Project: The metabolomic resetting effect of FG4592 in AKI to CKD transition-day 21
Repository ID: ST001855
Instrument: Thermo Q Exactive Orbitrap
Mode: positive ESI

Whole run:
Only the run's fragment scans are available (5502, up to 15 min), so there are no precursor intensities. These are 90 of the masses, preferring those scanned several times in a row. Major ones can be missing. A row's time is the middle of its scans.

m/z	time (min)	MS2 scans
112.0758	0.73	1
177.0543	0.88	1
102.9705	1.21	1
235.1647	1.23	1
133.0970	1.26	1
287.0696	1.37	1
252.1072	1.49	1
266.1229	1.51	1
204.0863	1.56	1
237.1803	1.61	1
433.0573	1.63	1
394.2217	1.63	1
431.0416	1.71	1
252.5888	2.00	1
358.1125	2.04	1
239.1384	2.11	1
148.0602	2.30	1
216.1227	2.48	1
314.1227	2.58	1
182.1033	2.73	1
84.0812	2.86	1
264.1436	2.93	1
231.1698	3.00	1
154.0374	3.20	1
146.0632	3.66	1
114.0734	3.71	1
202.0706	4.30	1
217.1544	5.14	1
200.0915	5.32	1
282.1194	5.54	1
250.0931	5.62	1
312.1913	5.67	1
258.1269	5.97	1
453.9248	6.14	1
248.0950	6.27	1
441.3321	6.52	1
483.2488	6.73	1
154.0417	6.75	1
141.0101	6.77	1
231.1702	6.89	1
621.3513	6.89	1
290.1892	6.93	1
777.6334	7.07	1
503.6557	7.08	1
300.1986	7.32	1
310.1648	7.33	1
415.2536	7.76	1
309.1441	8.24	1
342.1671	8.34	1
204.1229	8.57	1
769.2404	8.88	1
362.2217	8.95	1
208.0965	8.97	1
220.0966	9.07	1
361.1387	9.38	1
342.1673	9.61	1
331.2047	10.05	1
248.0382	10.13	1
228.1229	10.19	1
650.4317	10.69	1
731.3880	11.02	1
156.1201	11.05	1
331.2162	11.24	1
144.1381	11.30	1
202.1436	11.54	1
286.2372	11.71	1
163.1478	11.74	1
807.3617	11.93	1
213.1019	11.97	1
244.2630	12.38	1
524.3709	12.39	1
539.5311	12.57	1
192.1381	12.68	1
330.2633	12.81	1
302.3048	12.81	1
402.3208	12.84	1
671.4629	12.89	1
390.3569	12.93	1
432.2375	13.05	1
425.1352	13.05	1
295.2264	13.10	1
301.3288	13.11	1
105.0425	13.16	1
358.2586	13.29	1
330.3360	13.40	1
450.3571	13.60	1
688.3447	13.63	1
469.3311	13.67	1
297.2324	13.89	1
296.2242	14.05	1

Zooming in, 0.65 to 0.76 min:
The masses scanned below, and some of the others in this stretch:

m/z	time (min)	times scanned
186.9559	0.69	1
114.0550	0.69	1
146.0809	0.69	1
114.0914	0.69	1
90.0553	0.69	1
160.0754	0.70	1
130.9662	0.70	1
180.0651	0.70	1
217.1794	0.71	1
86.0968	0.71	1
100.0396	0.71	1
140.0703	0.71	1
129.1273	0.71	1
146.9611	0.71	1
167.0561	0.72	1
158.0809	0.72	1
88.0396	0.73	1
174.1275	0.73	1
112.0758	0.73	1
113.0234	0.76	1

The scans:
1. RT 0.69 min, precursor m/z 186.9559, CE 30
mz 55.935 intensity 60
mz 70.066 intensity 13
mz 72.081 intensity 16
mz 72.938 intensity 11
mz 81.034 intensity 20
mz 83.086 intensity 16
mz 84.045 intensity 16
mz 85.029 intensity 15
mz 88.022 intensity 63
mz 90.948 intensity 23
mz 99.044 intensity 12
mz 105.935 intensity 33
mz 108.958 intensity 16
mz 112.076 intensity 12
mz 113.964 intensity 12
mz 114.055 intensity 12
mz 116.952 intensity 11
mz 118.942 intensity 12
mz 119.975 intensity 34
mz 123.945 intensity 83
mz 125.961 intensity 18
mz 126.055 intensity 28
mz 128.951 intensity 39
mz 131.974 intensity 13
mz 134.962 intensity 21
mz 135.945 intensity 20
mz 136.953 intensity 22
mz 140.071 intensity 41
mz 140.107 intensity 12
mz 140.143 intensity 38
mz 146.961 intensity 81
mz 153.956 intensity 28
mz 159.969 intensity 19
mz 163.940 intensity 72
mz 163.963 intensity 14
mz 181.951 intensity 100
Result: Reads as inorganic or metal-containing ion. Confidence 0.80.

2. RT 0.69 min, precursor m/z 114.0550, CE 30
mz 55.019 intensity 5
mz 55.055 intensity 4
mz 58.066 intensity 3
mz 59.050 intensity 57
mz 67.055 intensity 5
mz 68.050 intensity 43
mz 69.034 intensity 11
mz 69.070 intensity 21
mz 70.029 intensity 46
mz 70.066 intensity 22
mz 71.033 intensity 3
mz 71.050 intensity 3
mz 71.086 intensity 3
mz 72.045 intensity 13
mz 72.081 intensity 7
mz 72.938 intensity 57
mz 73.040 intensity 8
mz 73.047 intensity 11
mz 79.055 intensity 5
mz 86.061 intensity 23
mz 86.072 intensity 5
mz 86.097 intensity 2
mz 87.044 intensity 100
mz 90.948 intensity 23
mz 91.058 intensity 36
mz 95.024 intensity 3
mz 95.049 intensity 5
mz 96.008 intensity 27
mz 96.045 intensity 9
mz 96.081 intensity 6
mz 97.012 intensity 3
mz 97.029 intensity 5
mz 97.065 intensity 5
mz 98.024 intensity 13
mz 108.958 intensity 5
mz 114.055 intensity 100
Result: Likely formula C5H7NO2 ([M+H]+, ion C5H8NO2+). Confidence 0.78. The spectrum may be mixed.
Fragment ions: m/z 55.019 C3H3O+ loss of C2H5NO | m/z 55.055 C4H7+ loss of CHNO2 | m/z 59.050 C3H7O+ loss of C2HNO | m/z 68.050 C4H6N+ loss of CH2O2 | m/z 69.034 C4H5O+ loss of CH3NO | m/z 70.029 C3H4NO+ loss of C2H4O | m/z 70.066 C4H8N+ loss of CO2 | m/z 72.045 C3H6NO+ loss of C2H2O | m/z 86.061 C4H8NO+ loss of CO | m/z 87.044 C4H7O2+ loss of HCN | m/z 96.045 C5H6NO+ loss of H2O | m/z 97.029 C5H5O2+ loss of NH3 | m/z 98.024 C4H4NO2+ loss of CH4 | m/z 114.055 C5H8NO2+ precursor

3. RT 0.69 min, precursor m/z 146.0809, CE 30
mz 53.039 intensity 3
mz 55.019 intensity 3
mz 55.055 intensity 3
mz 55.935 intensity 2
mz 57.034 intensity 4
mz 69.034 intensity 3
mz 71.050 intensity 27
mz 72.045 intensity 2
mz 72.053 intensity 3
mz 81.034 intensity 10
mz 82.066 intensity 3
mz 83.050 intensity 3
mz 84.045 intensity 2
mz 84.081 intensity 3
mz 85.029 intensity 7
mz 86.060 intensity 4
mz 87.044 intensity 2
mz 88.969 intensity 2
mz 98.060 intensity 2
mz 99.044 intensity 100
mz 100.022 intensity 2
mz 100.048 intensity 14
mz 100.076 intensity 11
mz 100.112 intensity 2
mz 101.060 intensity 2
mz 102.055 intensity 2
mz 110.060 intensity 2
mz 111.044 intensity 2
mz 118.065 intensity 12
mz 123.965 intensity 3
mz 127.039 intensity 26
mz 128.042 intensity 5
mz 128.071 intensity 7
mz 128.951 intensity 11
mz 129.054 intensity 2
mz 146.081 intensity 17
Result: The ion is C6H12NO3+. Confidence 0.98.
Fragment ions: m/z 57.034 C3H5O+ loss of C3H7NO2 | m/z 71.050 C4H7O+ loss of C2H5NO2 | m/z 81.034 C5H5O+ | m/z 85.029 C4H5O2+ loss of C2H7NO | m/z 86.060 C4H8NO+ loss of C2H4O2 | m/z 99.044 C5H7O2+ loss of CH5NO | m/z 100.076 C5H10NO+ loss of CH2O2 | m/z 128.071 C6H10NO2+ loss of H2O | m/z 146.081 C6H12NO3+ precursor

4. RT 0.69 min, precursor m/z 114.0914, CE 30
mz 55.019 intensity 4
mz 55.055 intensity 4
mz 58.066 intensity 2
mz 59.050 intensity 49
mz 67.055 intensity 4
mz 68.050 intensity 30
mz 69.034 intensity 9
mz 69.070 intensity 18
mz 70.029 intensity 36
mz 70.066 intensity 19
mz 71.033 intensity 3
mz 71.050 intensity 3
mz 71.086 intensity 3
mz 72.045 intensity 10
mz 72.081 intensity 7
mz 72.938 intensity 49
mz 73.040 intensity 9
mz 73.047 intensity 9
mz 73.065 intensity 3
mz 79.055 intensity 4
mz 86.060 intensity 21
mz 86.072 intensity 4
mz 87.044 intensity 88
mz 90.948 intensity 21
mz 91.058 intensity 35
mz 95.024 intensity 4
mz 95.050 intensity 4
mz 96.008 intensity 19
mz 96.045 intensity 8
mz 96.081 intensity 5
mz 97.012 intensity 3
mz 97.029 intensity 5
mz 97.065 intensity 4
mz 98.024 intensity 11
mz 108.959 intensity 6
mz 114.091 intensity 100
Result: Likely formula C6H11NO ([M+H]+, ion C6H12NO+). The spectrum may be mixed.

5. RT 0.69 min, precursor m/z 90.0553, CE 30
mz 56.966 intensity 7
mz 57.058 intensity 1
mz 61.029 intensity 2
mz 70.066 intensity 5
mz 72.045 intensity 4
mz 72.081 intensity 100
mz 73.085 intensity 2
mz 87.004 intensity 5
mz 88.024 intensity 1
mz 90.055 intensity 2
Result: The ion is C3H8NO2+. Some main peaks are unassigned, so the spectrum may be mixed. The spectrum may be mixed.

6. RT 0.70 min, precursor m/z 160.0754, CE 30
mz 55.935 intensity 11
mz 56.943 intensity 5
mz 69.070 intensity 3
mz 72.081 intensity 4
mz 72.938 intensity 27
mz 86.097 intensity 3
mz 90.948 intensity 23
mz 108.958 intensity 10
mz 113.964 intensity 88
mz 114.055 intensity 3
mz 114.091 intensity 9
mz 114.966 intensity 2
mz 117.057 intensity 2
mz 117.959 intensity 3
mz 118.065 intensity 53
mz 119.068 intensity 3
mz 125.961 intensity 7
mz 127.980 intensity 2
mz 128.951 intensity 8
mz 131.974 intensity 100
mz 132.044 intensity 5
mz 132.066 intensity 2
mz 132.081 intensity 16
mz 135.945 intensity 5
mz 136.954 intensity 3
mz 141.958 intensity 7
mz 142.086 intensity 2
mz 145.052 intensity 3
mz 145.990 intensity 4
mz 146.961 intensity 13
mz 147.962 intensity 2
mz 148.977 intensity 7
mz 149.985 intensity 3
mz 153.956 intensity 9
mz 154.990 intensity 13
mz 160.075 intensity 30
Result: Best ion formula, uncertain: C10H10NO+. The call may need more than this one scan. Some main peaks are unassigned, so the spectrum may be mixed. The spectrum may be mixed.

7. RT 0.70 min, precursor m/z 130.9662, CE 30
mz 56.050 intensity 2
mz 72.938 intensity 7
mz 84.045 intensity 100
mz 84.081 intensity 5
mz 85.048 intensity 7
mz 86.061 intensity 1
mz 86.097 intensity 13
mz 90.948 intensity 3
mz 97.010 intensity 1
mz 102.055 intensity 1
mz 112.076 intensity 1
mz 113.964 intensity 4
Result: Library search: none. No formula scored well. The spectrum may be mixed.

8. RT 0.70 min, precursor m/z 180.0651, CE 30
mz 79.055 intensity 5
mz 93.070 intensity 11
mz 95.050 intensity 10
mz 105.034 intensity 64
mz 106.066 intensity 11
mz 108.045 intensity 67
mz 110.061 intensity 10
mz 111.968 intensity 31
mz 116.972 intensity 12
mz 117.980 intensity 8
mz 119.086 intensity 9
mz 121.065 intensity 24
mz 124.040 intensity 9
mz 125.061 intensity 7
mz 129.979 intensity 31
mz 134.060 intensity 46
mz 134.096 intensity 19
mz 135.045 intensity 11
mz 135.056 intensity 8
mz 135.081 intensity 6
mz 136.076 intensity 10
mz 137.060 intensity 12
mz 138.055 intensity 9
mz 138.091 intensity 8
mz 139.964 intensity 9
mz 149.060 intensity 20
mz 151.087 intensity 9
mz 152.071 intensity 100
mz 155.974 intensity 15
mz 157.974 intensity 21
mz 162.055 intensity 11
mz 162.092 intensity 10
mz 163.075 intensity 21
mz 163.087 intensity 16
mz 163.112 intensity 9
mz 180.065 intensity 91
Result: Likely formula C9H9NO3 ([M+H]+, ion C9H10NO3+). Confidence 0.73. The spectrum may be mixed.
Fragment ions: m/z 79.055 C6H7+ | m/z 93.070 C7H9+ loss of C2HNO3 | m/z 95.050 C6H7O+ loss of C3H3NO2 | m/z 105.034 C7H5O+ loss of C2H5NO2 | m/z 106.066 C7H8N+ loss of C2H2O3 | m/z 108.045 C6H6NO+ loss of C3H4O2 | m/z 110.061 C6H8NO+ loss of C3H2O2 | m/z 121.065 C8H9O+ loss of CHNO2 | m/z 124.040 C6H6NO2+ loss of C3H4O | m/z 134.060 C8H8NO+ loss of CH2O2 | m/z 135.045 C8H7O2+ loss of CH3NO | m/z 136.076 C8H10NO+ loss of CO2 | m/z 137.060 C8H9O2+ loss of HNCO | m/z 138.055 C7H8NO2+ loss of C2H2O | m/z 152.071 C8H10NO2+ loss of CO | m/z 162.055 C9H8NO2+ loss of H2O | m/z 180.065 C9H10NO3+ precursor
Possible structures for C9H9NO3 [M+H]+ (probability): Hippuric acid, O=C(O)CNC(=O)c1ccccc1 (6%) | CC1C(=O)OCc2ccc(C=O)n21 (6%) | N-(3,4-dihydroxyphenyl)prop-2-enamide, C=CC(=O)Nc1ccc(O)c(O)c1 (4%) | none of these (84%)

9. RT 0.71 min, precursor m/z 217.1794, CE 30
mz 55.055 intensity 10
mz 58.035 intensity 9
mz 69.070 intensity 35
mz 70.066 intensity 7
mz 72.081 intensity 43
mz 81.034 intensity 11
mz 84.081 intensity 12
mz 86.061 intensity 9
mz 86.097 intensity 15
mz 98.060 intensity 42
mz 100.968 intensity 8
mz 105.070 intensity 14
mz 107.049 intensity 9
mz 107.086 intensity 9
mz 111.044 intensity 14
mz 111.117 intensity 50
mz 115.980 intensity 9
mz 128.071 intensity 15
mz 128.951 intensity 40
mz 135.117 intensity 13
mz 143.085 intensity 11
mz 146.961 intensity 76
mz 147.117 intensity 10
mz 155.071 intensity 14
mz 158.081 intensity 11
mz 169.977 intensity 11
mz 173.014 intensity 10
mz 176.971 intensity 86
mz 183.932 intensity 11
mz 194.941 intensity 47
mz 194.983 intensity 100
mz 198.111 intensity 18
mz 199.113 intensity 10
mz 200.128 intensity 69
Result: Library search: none. No formula scored well. Small ions: 111.117 C8H15+, 69.070 C5H9+, 55.055 C4H7+.

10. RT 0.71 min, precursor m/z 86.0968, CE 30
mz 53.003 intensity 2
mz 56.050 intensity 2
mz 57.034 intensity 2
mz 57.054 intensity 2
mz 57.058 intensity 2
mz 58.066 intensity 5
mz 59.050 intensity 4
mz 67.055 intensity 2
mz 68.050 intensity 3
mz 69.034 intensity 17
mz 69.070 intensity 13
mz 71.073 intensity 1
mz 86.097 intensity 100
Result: Likely formula C5H11N ([M+H]+, ion C5H12N+).

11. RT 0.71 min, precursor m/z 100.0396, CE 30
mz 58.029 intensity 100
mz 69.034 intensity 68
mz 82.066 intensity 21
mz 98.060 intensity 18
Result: Best ion formula, uncertain: C4H6NO2+. The spectrum may be mixed.

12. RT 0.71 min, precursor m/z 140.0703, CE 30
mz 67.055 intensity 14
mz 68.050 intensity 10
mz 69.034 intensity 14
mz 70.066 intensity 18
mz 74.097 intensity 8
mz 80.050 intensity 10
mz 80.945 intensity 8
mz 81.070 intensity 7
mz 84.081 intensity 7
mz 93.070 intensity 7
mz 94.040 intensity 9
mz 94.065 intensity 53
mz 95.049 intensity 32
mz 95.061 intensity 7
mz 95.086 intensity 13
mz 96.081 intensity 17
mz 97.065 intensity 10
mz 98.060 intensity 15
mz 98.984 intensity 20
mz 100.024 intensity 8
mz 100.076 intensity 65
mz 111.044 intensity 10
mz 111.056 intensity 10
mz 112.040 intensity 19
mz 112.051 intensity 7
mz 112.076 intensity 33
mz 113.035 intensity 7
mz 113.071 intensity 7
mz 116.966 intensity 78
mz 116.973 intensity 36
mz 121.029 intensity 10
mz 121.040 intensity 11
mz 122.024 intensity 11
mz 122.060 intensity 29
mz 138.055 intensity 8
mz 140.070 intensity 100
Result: The ion is C7H10NO2+. Confidence 0.99. The spectrum may be mixed.
Fragment ions: m/z 67.055 C5H7+ loss of C2H3NO2 | m/z 68.050 C4H6N+ loss of C3H4O2 | m/z 69.034 C4H5O+ loss of C3H5NO | m/z 70.066 C4H8N+ loss of C3H2O2 | m/z 80.050 C5H6N+ loss of C2H4O2 | m/z 81.070 C6H9+ loss of CHNO2 | m/z 84.081 C5H10N+ loss of C2O2 | m/z 94.065 C6H8N+ loss of CH2O2 | m/z 95.049 C6H7O+ loss of CH3NO | m/z 96.081 C6H10N+ loss of CO2 | m/z 97.065 C6H9O+ loss of HNCO | m/z 98.060 C5H8NO+ loss of C2H2O | m/z 111.044 C6H7O2+ loss of CH3N | m/z 112.040 C5H6NO2+ loss of C2H4 | m/z 112.076 C6H10NO+ loss of CO | m/z 122.060 C7H8NO+ loss of H2O | m/z 140.070 C7H10NO2+ precursor

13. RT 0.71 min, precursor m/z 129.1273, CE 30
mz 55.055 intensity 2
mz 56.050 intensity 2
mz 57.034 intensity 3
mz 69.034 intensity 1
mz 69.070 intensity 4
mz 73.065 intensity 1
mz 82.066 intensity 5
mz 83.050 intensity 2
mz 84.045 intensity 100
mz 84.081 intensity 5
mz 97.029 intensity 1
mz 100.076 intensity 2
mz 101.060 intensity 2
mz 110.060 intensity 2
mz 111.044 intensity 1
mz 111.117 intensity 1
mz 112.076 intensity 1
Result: Best ion formula, uncertain: C8H17O+. Some main peaks are unassigned, so the spectrum may be mixed. The spectrum may be mixed.

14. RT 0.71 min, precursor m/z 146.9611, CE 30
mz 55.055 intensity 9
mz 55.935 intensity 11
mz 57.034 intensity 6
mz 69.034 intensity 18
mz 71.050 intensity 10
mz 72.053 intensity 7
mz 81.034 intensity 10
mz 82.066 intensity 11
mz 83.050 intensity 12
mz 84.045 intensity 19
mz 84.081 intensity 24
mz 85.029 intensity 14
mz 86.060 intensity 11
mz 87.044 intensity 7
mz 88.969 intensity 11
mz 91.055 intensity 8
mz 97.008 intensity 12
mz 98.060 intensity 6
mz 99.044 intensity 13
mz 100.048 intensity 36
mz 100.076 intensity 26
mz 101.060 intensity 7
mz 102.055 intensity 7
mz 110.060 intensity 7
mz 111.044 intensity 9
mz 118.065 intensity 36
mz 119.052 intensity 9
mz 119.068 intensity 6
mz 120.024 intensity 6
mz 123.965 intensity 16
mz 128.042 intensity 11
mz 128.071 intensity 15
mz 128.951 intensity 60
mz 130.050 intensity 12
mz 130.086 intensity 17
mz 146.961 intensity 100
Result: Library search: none. No formula scored well. Neutral losses: H2O to 128.951. The spectrum may be mixed.

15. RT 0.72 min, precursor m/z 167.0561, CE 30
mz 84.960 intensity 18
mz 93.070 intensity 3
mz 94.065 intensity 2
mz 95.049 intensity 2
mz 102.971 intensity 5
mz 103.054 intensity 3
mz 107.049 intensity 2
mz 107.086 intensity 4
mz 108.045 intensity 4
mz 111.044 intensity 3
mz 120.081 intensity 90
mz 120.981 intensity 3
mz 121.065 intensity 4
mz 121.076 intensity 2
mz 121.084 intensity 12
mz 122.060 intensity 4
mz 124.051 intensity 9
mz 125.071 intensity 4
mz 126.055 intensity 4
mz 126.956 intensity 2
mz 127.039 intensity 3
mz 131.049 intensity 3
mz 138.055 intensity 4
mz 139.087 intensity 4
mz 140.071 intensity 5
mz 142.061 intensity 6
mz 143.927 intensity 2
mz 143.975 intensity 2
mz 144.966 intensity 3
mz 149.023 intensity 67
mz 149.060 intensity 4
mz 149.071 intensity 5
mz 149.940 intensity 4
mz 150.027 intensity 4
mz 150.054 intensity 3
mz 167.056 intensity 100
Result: Likely formula C6H6N4O2 ([M+H]+, ion C6H7N4O2+). The spectrum may be mixed.

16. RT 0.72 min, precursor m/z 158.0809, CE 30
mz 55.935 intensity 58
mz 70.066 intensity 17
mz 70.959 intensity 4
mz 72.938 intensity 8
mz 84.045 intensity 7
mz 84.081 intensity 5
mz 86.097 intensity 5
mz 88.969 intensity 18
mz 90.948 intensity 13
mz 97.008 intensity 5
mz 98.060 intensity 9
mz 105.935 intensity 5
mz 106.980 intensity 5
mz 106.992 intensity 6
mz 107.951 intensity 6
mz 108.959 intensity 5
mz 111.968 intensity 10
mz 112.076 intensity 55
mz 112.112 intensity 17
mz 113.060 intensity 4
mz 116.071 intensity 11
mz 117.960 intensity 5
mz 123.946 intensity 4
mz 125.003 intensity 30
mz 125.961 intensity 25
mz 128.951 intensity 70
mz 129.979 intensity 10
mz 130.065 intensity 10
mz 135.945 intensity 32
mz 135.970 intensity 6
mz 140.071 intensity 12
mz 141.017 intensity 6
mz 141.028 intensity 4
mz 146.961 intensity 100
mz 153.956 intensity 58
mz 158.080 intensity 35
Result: The ion is C7H12NO3+. Another ion of the same compound would help confirm this. Some main peaks are unassigned, so the spectrum may be mixed. The spectrum may be mixed.

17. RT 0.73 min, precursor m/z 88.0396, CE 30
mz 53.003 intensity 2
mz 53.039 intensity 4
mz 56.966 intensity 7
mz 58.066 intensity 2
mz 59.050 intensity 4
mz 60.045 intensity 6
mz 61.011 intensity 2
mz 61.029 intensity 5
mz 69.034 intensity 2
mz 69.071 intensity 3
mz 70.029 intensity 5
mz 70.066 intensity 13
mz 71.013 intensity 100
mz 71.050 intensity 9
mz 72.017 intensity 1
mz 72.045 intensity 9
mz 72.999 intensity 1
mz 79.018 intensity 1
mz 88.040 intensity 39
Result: Best ion formula, uncertain: C3H6NO2+. Possibly formed in the source. Confidence 0.82.
Fragment ions: m/z 60.045 C2H6NO+ loss of CO | m/z 61.029 C2H5O2+ loss of HCN | m/z 70.029 C3H4NO+ loss of H2O | m/z 71.013 C3H3O2+ loss of NH3 | m/z 88.040 C3H6NO2+ precursor

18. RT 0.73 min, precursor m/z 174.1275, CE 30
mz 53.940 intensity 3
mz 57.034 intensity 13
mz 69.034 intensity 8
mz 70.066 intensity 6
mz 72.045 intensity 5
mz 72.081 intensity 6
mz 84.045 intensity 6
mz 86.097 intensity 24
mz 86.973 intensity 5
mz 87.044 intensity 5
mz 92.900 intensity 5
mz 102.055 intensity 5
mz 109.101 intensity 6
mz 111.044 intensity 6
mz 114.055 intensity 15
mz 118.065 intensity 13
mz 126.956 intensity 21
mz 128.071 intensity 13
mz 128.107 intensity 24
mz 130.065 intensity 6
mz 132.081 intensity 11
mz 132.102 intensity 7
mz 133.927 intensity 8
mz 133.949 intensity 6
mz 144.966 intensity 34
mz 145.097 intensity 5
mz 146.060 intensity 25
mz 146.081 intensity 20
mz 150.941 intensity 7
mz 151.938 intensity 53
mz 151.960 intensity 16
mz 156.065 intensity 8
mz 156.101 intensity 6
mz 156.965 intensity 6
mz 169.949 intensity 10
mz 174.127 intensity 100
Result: Best ion formula, uncertain: C12H16N+. The spectrum may be mixed.

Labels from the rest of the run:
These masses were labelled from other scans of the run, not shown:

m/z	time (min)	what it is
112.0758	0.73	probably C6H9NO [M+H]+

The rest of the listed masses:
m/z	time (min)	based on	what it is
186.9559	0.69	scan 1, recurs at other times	probably an inorganic or metal-containing ion (perhaps background, or a peak's tail)
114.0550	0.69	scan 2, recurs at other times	probably C5H7NO2 [M+H]+ (the spectrum may be mixed) (perhaps background, or a peak's tail)
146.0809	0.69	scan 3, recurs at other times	C6H12NO3+ (perhaps background, or a peak's tail)
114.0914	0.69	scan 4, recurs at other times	probably C6H11NO [M+H]+ (the spectrum may be mixed) (perhaps background, or a peak's tail)
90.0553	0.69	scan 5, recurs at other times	probably C3H8NO2+ (the spectrum may be mixed) (perhaps background, or a peak's tail)
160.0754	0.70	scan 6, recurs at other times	tentatively C10H10NO+ (the spectrum may be mixed) (perhaps background, or a peak's tail)
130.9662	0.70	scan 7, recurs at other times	unknown (perhaps background, or a peak's tail)
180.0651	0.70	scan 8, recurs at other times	probably C9H9NO3 [M+H]+ (the spectrum may be mixed) (perhaps background, or a peak's tail)
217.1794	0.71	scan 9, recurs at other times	unknown (perhaps background, or a peak's tail)
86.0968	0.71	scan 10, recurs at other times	probably C5H11N [M+H]+ (perhaps background, or a peak's tail)
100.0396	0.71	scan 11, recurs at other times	tentatively C4H6NO2+ (the spectrum may be mixed) (perhaps background, or a peak's tail)
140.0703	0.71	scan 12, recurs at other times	C7H10NO2+ (the spectrum may be mixed) (perhaps background, or a peak's tail)
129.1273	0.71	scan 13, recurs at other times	tentatively C8H17O+ (the spectrum may be mixed) (perhaps background, or a peak's tail)
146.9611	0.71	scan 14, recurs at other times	unknown (perhaps background, or a peak's tail)
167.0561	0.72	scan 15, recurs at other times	probably C6H6N4O2 [M+H]+ (the spectrum may be mixed) (perhaps background, or a peak's tail)
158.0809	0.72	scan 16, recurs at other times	probably C7H12NO3+ (the spectrum may be mixed) (perhaps background, or a peak's tail)
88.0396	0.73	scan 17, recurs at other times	tentatively C3H6NO2+ (perhaps background, or a peak's tail)
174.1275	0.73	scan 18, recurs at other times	tentatively C12H16N+ (the spectrum may be mixed) (perhaps background, or a peak's tail)
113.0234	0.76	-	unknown